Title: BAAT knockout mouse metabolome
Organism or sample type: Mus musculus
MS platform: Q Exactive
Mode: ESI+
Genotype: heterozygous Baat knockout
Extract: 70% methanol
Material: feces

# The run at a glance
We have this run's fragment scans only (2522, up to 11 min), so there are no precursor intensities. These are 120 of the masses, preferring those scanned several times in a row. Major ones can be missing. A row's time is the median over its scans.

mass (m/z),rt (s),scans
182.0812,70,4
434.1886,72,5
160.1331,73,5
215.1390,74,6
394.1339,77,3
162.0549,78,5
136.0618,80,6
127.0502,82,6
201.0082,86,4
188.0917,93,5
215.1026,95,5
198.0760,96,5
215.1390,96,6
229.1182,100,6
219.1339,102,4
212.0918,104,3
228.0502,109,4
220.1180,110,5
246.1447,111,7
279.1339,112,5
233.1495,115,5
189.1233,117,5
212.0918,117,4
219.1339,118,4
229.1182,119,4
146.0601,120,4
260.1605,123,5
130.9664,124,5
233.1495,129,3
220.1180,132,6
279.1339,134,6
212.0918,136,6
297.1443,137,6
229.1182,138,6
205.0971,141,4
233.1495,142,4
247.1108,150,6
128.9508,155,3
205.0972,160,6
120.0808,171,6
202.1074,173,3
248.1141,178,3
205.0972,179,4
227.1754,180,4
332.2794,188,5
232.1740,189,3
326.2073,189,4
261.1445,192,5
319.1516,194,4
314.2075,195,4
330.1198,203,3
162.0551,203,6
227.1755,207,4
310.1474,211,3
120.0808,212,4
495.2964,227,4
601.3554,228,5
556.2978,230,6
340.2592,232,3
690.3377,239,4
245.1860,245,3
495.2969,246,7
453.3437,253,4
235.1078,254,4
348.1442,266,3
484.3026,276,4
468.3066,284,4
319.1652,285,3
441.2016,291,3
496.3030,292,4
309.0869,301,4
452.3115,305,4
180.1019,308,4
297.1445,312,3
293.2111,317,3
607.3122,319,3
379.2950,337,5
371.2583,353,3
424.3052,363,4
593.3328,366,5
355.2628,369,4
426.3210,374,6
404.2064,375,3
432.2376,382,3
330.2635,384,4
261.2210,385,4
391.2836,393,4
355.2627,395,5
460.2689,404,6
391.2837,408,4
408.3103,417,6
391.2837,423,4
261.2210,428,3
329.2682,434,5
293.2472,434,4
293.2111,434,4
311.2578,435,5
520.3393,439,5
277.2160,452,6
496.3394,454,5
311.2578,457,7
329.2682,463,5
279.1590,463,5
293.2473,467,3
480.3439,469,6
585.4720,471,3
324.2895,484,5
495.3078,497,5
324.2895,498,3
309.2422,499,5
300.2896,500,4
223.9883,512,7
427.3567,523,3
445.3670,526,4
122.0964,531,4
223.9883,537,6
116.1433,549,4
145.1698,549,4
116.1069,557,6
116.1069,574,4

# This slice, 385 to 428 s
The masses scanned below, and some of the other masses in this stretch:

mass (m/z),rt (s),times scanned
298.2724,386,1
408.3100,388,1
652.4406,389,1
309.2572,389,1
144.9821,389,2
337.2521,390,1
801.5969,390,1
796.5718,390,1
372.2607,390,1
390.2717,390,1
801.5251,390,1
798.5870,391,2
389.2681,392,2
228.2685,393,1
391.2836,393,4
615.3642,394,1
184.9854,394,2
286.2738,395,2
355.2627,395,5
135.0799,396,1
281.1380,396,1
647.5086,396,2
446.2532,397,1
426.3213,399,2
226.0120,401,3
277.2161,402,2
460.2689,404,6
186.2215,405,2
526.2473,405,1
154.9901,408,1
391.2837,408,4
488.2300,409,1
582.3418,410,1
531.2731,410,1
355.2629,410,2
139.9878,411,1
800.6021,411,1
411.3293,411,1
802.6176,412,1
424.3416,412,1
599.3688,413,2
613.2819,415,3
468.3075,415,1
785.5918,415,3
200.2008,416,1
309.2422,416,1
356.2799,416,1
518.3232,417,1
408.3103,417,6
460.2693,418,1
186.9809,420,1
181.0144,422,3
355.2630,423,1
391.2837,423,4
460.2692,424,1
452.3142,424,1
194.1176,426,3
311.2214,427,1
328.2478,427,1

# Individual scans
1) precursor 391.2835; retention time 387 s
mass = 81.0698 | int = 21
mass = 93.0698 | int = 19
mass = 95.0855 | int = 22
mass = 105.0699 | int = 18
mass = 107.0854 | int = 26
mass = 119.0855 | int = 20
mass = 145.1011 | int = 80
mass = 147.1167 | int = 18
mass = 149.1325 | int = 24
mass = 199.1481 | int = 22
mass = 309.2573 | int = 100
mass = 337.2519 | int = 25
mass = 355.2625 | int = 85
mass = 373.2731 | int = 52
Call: [M+H]+ of 12-Ketolithocholic acid (C24H38O4); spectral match. CC(CCC(=O)O)C1CCC2C3CCC4CC(O)CCC4(C)C3CC(=O)C12C. Compound class: Lipids and lipid-like molecules / Steroids and steroid derivatives.

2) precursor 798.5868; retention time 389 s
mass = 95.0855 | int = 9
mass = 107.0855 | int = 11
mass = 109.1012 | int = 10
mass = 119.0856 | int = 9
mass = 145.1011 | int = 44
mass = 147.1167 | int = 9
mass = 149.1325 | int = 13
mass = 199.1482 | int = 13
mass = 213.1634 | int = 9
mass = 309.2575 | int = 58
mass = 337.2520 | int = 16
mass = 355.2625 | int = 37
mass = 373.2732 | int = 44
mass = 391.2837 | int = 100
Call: Comes out with scan 1, and the two masses fit one molecule, C24H38O4, as [M+H]+ there and [2M+NH4]+ here. [2M+NH4]+ of C24H38O4; probably 12-Ketolithocholic acid, CC(CCC(=O)O)C1CCC2C3CCC4CC(O)CCC4(C)C3CC(=O)C12C or a near isomer. (p = 0.78) Likely class: Steroids and steroid derivatives. This ion alone may not settle the call.

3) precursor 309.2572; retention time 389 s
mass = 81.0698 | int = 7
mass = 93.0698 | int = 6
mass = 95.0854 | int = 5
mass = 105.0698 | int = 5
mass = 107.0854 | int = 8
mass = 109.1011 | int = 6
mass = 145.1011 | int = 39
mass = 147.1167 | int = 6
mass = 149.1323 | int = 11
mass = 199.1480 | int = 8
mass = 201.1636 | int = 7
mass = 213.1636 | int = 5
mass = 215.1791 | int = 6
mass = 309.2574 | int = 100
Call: Best ion formula, uncertain: C23H33+. A better scan would help confirm this. (p = 0.83)

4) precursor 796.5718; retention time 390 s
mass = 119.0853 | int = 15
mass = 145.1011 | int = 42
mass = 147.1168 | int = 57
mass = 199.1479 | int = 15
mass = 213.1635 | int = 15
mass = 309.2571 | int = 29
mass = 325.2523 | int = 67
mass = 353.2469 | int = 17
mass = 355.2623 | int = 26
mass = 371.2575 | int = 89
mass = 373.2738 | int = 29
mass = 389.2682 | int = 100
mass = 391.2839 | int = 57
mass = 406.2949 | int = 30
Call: Fragment formulas: 389.2682 C24H37O4+, 371.2575 C24H35O3+. Best ion formula, uncertain: C48H78NO8+. (p = 0.72)

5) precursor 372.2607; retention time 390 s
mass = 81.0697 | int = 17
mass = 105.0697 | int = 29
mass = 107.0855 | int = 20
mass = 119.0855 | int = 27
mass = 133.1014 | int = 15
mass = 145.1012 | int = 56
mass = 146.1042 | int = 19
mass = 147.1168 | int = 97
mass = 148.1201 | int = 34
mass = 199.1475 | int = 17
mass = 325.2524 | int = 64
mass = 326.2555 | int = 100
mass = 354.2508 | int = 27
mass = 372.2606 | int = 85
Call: Ion formula C24H35O3+; adduct and structure open. (p = 0.98) Likely class: Steroids and steroid derivatives. The selected precursor is its M+1 isotope peak.

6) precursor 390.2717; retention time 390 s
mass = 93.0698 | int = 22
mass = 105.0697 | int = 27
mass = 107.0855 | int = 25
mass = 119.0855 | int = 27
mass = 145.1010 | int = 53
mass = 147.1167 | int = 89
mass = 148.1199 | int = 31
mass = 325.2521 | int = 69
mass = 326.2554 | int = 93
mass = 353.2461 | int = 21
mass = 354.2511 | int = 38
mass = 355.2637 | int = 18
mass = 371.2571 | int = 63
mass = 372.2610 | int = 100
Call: Ion formula C24H37O4+; adduct and structure open. (p = 0.98) Likely class: Steroids and steroid derivatives. The selected precursor is its M+1 isotope peak.

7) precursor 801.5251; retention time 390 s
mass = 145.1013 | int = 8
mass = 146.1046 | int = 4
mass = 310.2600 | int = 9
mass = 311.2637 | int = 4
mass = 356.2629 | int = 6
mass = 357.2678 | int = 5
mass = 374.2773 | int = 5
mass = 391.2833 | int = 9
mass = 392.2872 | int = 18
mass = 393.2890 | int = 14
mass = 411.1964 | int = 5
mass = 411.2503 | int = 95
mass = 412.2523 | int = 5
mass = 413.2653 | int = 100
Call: Best ion formula, uncertain: C48H74NaO8+. This ion alone may not settle the call. (p = 0.69)

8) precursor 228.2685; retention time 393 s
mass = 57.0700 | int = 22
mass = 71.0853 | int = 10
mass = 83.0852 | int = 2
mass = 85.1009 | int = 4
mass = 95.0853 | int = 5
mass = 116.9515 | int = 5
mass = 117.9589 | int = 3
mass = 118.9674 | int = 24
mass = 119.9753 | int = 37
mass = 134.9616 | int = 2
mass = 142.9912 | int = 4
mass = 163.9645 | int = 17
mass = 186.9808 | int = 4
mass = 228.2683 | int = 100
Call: Assigned ions: 85.1009 C6H13+, 71.0853 C5H11+, 57.0700 C4H9+. Best ion formula, uncertain: C15H34N+.

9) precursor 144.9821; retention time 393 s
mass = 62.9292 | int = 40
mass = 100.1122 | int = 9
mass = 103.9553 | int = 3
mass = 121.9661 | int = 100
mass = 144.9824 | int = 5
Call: Likely inorganic or metal-containing ion. A better scan would help confirm this. (p = 0.78)

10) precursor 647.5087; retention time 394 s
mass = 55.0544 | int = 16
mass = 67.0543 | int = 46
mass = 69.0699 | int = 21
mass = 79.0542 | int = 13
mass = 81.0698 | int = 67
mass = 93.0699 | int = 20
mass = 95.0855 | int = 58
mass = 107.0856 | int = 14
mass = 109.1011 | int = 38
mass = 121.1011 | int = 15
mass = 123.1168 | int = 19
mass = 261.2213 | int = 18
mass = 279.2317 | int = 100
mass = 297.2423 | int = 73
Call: Best ion formula, uncertain: C36H71O9+. This ion alone may not settle the call. (p = 0.72)

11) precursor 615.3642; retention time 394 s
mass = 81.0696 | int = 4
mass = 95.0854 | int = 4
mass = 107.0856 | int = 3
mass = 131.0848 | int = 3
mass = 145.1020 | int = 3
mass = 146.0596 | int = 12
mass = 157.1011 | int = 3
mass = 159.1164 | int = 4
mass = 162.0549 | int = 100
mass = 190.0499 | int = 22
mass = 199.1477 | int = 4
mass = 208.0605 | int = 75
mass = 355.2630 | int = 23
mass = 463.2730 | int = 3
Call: Best ion formula, uncertain: C34H51N2O8+. (p = 0.65) Likely class: Steroids and steroid derivatives.

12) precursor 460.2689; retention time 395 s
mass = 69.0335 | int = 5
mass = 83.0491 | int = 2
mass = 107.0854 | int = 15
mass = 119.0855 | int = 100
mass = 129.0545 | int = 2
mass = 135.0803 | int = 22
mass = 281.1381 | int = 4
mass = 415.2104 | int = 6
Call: Best ion formula, uncertain: C26H38NO6+. A better scan would help confirm this. (p = 0.69)

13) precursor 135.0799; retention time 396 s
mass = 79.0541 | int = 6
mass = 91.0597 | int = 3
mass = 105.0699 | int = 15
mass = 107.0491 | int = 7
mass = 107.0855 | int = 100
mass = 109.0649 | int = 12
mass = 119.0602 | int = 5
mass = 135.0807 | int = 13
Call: Likely formula C9H10O ([M+H]+, ion C9H11O+). (p = 0.86). Likely class: Benzene and substituted derivatives.
Chance of each structure for C9H10O [M+H]+:
  3,4-Dimethylbenzaldehyde, Cc1ccc(C=O)cc1C (0.15)
  2,4-Dimethylbenzaldehyde, Cc1ccc(C=O)c(C)c1 (0.07)
  3,5-Dimethylbenzaldehyde, Cc1cc(C)cc(C=O)c1 (0.04)
  not listed (0.74)

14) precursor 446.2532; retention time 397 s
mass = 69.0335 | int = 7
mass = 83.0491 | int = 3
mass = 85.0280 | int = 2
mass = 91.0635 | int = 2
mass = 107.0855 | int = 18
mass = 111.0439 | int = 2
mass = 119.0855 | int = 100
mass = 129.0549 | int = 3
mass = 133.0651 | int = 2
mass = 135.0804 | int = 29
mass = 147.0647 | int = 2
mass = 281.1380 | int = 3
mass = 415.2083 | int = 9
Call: Fragment formulas: 135.0804 C9H11O+, 119.0855 C9H11+. Likely formula C25H32O6 ([M+NH4]+, ion C25H36NO6+). (p = 0.90).
Chance of each structure for C25H32O6 [M+NH4]+:
  Cc1ccc(C2OC(C(O)CO)C3OC(c4ccc(C)c(C)c4)OC(C)C3O2)cc1C (0.13)
  Cc1ccc(C2OC3COC(c4ccc(C(C)C)cc4)OC3C(C(O)CO)O2)cc1C (0.09)
  Cc1ccc(C2OCC3OC(c4ccc(C(C)C)cc4)OC(C(O)CO)C3O2)cc1C (0.05)
  not listed (0.73)

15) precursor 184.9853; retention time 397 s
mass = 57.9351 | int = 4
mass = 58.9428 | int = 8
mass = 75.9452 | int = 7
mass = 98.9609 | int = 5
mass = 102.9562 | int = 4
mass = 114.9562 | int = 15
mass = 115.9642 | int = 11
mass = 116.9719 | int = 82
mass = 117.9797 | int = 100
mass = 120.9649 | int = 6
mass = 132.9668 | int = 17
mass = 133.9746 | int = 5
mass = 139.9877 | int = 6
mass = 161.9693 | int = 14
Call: Likely inorganic or metal-containing ion. (p = 0.80)

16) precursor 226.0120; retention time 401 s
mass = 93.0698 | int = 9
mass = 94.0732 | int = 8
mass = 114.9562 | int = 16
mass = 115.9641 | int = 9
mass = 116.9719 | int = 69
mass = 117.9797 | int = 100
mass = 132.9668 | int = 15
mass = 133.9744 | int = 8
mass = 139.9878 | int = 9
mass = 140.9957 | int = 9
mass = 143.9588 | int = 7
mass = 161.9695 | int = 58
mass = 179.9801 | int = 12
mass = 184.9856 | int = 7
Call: Likely inorganic or metal-containing ion. (p = 0.80)

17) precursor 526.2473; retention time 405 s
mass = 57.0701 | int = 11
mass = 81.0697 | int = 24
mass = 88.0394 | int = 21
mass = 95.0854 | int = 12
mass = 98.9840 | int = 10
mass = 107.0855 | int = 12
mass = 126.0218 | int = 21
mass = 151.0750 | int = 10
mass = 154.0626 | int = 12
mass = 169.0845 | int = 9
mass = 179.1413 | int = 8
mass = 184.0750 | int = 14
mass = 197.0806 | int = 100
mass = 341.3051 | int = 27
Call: Fragments: 197.0806 C10H13O4+, 81.0697 C6H9+. Best ion formula, uncertain: C26H40NO8S+. (p = 0.59).
Chance of each structure for C26H39NO8S [M+H]+:
  COc1c(O)c(C)c(CC=C(C)CCC=C(C)CCC=C(C)C(=O)NCCS(=O)(=O)O)c(O)c1OC (in silico) (0.20)
  not listed (0.80)

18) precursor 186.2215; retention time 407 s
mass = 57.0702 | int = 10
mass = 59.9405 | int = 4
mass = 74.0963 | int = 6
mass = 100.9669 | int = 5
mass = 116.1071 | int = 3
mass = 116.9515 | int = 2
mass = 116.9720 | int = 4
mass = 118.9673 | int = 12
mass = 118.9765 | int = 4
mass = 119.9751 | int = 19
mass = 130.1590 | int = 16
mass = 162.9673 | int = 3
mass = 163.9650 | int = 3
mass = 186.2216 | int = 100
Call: Ion formula C12H28N+; adduct and structure open.

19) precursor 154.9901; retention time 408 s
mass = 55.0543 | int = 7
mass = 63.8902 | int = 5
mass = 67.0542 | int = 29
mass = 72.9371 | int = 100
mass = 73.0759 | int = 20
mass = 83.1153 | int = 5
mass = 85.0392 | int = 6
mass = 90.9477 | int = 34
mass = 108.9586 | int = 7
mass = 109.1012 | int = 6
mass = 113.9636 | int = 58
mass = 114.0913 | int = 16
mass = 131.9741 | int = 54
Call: Probably not a sample metabolite as such: iron adduct ion, FeC4H7N2O+. (p = 0.95)

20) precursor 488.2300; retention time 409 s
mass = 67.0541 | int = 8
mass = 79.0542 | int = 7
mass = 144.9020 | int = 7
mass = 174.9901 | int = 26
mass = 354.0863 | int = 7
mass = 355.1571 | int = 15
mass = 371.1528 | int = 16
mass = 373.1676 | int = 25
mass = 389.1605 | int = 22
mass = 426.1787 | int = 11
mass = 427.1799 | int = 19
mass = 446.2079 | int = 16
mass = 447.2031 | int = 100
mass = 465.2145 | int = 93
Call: By mass alone: 79.0542 C6H7+, 67.0541 C5H7+.

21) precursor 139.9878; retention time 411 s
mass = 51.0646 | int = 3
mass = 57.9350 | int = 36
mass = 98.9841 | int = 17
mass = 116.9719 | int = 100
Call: Likely inorganic or metal-containing ion. (p = 0.80)

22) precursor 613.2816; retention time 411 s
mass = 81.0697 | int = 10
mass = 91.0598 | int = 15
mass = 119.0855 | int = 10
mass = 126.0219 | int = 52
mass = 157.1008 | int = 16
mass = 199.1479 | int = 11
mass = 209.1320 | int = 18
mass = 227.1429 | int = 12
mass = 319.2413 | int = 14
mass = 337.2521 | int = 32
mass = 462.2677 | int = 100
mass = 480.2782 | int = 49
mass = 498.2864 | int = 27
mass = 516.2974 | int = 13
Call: Fragment formulas: 516.2974 C26H46NO7S+, 227.1429 C16H19O+, 157.1008 C12H13+, 126.0219 C2H8NO3S+. Ion formula C26H49N2O10S2+; adduct and structure open. (p = 0.97) Likely class: Steroids and steroid derivatives.

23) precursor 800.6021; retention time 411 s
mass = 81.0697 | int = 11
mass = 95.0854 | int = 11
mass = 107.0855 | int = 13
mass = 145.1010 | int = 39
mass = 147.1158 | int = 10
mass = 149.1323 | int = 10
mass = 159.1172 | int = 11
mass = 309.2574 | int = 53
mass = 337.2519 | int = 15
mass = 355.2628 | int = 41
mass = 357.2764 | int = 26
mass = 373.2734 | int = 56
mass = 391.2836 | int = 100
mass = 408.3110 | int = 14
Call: By mass alone: 159.1172 C12H15+, 145.1010 C11H13+, 107.0855 C8H11+, 95.0854 C7H11+, 81.0697 C6H9+.

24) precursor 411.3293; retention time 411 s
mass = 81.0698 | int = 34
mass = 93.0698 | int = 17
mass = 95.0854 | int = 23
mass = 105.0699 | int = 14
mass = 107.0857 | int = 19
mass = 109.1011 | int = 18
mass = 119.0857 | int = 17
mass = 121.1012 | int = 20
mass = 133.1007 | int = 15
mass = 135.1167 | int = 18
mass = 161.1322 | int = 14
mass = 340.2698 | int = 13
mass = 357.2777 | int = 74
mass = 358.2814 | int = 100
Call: By mass alone: 121.1012 C9H13+, 109.1011 C8H13+, 107.0857 C8H11+, 95.0854 C7H11+, 81.0698 C6H9+.

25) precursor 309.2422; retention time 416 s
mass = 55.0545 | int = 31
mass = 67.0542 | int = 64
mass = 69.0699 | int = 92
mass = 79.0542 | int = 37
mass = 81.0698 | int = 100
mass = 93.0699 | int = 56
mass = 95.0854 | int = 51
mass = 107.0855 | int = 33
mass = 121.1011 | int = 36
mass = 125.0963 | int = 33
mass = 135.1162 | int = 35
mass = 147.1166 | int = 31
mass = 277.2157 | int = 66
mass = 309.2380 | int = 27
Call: A weak lead: FA 18:3;O methyl ester, C19H32O3, [M+H]+. (p = 0.63)

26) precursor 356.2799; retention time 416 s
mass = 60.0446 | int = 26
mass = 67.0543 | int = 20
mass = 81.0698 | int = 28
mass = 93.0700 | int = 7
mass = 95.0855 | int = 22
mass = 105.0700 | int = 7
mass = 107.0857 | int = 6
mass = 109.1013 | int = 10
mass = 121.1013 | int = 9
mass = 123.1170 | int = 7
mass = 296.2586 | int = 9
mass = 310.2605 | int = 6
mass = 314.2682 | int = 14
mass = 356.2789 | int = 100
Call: Likely formula C20H37NO4 ([M+H]+, ion C20H38NO4+). (p = 0.77)

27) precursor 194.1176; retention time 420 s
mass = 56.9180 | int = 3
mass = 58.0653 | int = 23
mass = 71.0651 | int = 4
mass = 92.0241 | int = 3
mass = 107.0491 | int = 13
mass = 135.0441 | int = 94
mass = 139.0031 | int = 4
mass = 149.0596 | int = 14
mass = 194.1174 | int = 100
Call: Assigned ions: 149.0596 C9H9O2+, 135.0441 C8H7O2+, 58.0653 C3H8N+. Tentatively (4-carboxyphenyl)methyl-trimethylazanium, C[N+](C)(C)Cc1ccc(C(=O)O)cc1 (C11H16NO2, [M]+). (p = 0.56).
Chance of each structure for C11H16NO2 [M]+:
  (4-carboxyphenyl)methyl-trimethylazanium, C[N+](C)(C)Cc1ccc(C(=O)O)cc1 (0.56)
  (3-carboxyphenyl)methyl-trimethylazanium, C[N+](C)(C)Cc1cccc(C(=O)O)c1 (0.06)
  not listed (0.38)

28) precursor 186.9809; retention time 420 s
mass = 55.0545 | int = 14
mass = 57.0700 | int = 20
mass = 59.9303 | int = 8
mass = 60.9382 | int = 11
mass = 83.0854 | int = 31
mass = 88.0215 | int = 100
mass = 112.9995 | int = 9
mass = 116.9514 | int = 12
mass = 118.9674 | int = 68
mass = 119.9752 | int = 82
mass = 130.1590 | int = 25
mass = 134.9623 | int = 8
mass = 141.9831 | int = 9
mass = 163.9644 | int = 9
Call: Likely inorganic or metal-containing ion. (p = 0.80)

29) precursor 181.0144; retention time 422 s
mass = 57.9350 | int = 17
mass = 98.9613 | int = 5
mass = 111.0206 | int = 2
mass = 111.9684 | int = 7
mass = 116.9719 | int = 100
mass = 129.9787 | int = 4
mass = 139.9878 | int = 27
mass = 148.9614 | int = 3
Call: Likely inorganic or metal-containing ion. (p = 0.80)

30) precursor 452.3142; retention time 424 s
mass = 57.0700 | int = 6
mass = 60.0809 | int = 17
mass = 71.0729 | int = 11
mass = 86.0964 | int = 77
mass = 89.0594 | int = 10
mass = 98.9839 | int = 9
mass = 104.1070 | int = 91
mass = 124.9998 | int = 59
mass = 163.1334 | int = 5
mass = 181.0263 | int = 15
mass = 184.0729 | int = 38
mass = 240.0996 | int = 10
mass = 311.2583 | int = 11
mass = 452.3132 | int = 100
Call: Likely formula C22H46NO6P ([M+H]+, ion C22H47NO6P+). (p = 0.97) Likely class: Glycerophospholipids.

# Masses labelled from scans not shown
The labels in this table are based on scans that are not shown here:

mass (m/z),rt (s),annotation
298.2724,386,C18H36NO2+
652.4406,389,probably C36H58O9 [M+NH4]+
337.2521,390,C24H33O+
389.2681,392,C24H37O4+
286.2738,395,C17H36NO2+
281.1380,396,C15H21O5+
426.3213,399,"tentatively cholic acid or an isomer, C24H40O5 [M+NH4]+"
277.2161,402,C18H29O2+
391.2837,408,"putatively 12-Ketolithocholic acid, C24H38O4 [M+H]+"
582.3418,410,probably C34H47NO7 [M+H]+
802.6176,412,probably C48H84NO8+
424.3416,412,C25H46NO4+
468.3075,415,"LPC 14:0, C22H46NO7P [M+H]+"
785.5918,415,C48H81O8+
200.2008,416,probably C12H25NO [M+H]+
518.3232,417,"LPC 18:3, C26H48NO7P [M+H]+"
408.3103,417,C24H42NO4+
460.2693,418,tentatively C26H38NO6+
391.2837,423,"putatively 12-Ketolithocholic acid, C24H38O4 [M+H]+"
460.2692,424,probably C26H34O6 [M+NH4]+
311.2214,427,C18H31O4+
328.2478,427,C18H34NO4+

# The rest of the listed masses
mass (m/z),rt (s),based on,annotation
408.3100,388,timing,probably [M+NH4]+ of the molecule that gives 391.2836 (putatively 12-Ketolithocholic acid)
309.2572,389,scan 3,tentatively C23H33+
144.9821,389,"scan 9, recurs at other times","probably an inorganic or metal-containing ion (perhaps background, or a peak's tail)"
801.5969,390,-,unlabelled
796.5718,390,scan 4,tentatively C48H78NO8+
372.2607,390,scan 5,perhaps an isotope peak of C24H35O3+
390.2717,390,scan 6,perhaps an isotope peak of C24H37O4+
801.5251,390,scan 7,tentatively C48H74NaO8+
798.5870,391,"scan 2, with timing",probably [2M+NH4]+ of the molecule that gives 391.2836 (putatively 12-Ketolithocholic acid)
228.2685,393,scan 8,tentatively C15H34N+
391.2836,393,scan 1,"putatively 12-Ketolithocholic acid, C24H38O4 [M+H]+"
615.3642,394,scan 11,tentatively C34H51N2O8+
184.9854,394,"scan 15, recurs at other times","probably an inorganic or metal-containing ion (perhaps background, or a peak's tail)"
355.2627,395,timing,probably [M+H-2H2O]+ of the molecule that gives 391.2836 (putatively 12-Ketolithocholic acid)
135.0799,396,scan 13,probably C9H10O [M+H]+
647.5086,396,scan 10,tentatively C36H71O9+
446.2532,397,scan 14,probably C25H32O6 [M+NH4]+
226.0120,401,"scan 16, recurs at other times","probably an inorganic or metal-containing ion (perhaps background, or a peak's tail)"
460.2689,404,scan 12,tentatively C26H38NO6+
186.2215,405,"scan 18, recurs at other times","probably C12H28N+ (perhaps background, or a peak's tail)"
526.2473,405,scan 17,tentatively C26H40NO8S+
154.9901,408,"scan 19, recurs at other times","probably an iron adduct ion (perhaps background, or a peak's tail)"
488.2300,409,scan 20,unlabelled
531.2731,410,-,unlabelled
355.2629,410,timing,probably [M+H-2H2O]+ of the molecule that gives 391.2837 (putatively 12-Ketolithocholic acid)
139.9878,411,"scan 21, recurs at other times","probably an inorganic or metal-containing ion (perhaps background, or a peak's tail)"
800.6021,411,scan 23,unlabelled
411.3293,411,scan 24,unlabelled
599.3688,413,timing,probably [M+NH4]+ of the molecule that gives 582.3418 (C34H47NO7)
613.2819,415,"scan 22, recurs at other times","C26H49N2O10S2+ (perhaps background, or a peak's tail)"
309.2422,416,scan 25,"tentatively FA 18:3;O methyl ester, C19H32O3 [M+H]+"
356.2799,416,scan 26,probably C20H37NO4 [M+H]+
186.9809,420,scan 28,probably an inorganic or metal-containing ion
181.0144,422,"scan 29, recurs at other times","probably an inorganic or metal-containing ion (perhaps background, or a peak's tail)"
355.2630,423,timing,probably [M+H-2H2O]+ of the molecule that gives 391.2837 (putatively 12-Ketolithocholic acid)
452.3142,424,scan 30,probably C22H46NO6P [M+H]+
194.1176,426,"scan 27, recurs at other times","tentatively (4-carboxyphenyl)methyl-trimethylazanium, C11H16NO2 [M]+, usually a lab contaminant (perhaps background, or a peak's tail)"

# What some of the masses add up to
- At 393 s, 4 masses probably come from one molecule, putatively 12-Ketolithocholic acid (C24H38O4): 391.2836 [M+H]+, 408.3100 [M+NH4]+, 355.2627 [M+H-2H2O]+ and 798.5870 [2M+NH4]+.
- At 408 s, 2 masses probably come from one molecule, putatively 12-Ketolithocholic acid (C24H38O4): 391.2837 [M+H]+ and 355.2629 [M+H-2H2O]+.
- At 410 s, 2 masses probably come from one molecule, C34H47NO7: 582.3418 [M+H]+ and 599.3688 [M+NH4]+.
- At 423 s, 2 masses probably come from one molecule, putatively 12-Ketolithocholic acid (C24H38O4): 391.2837 [M+H]+ and 355.2630 [M+H-2H2O]+.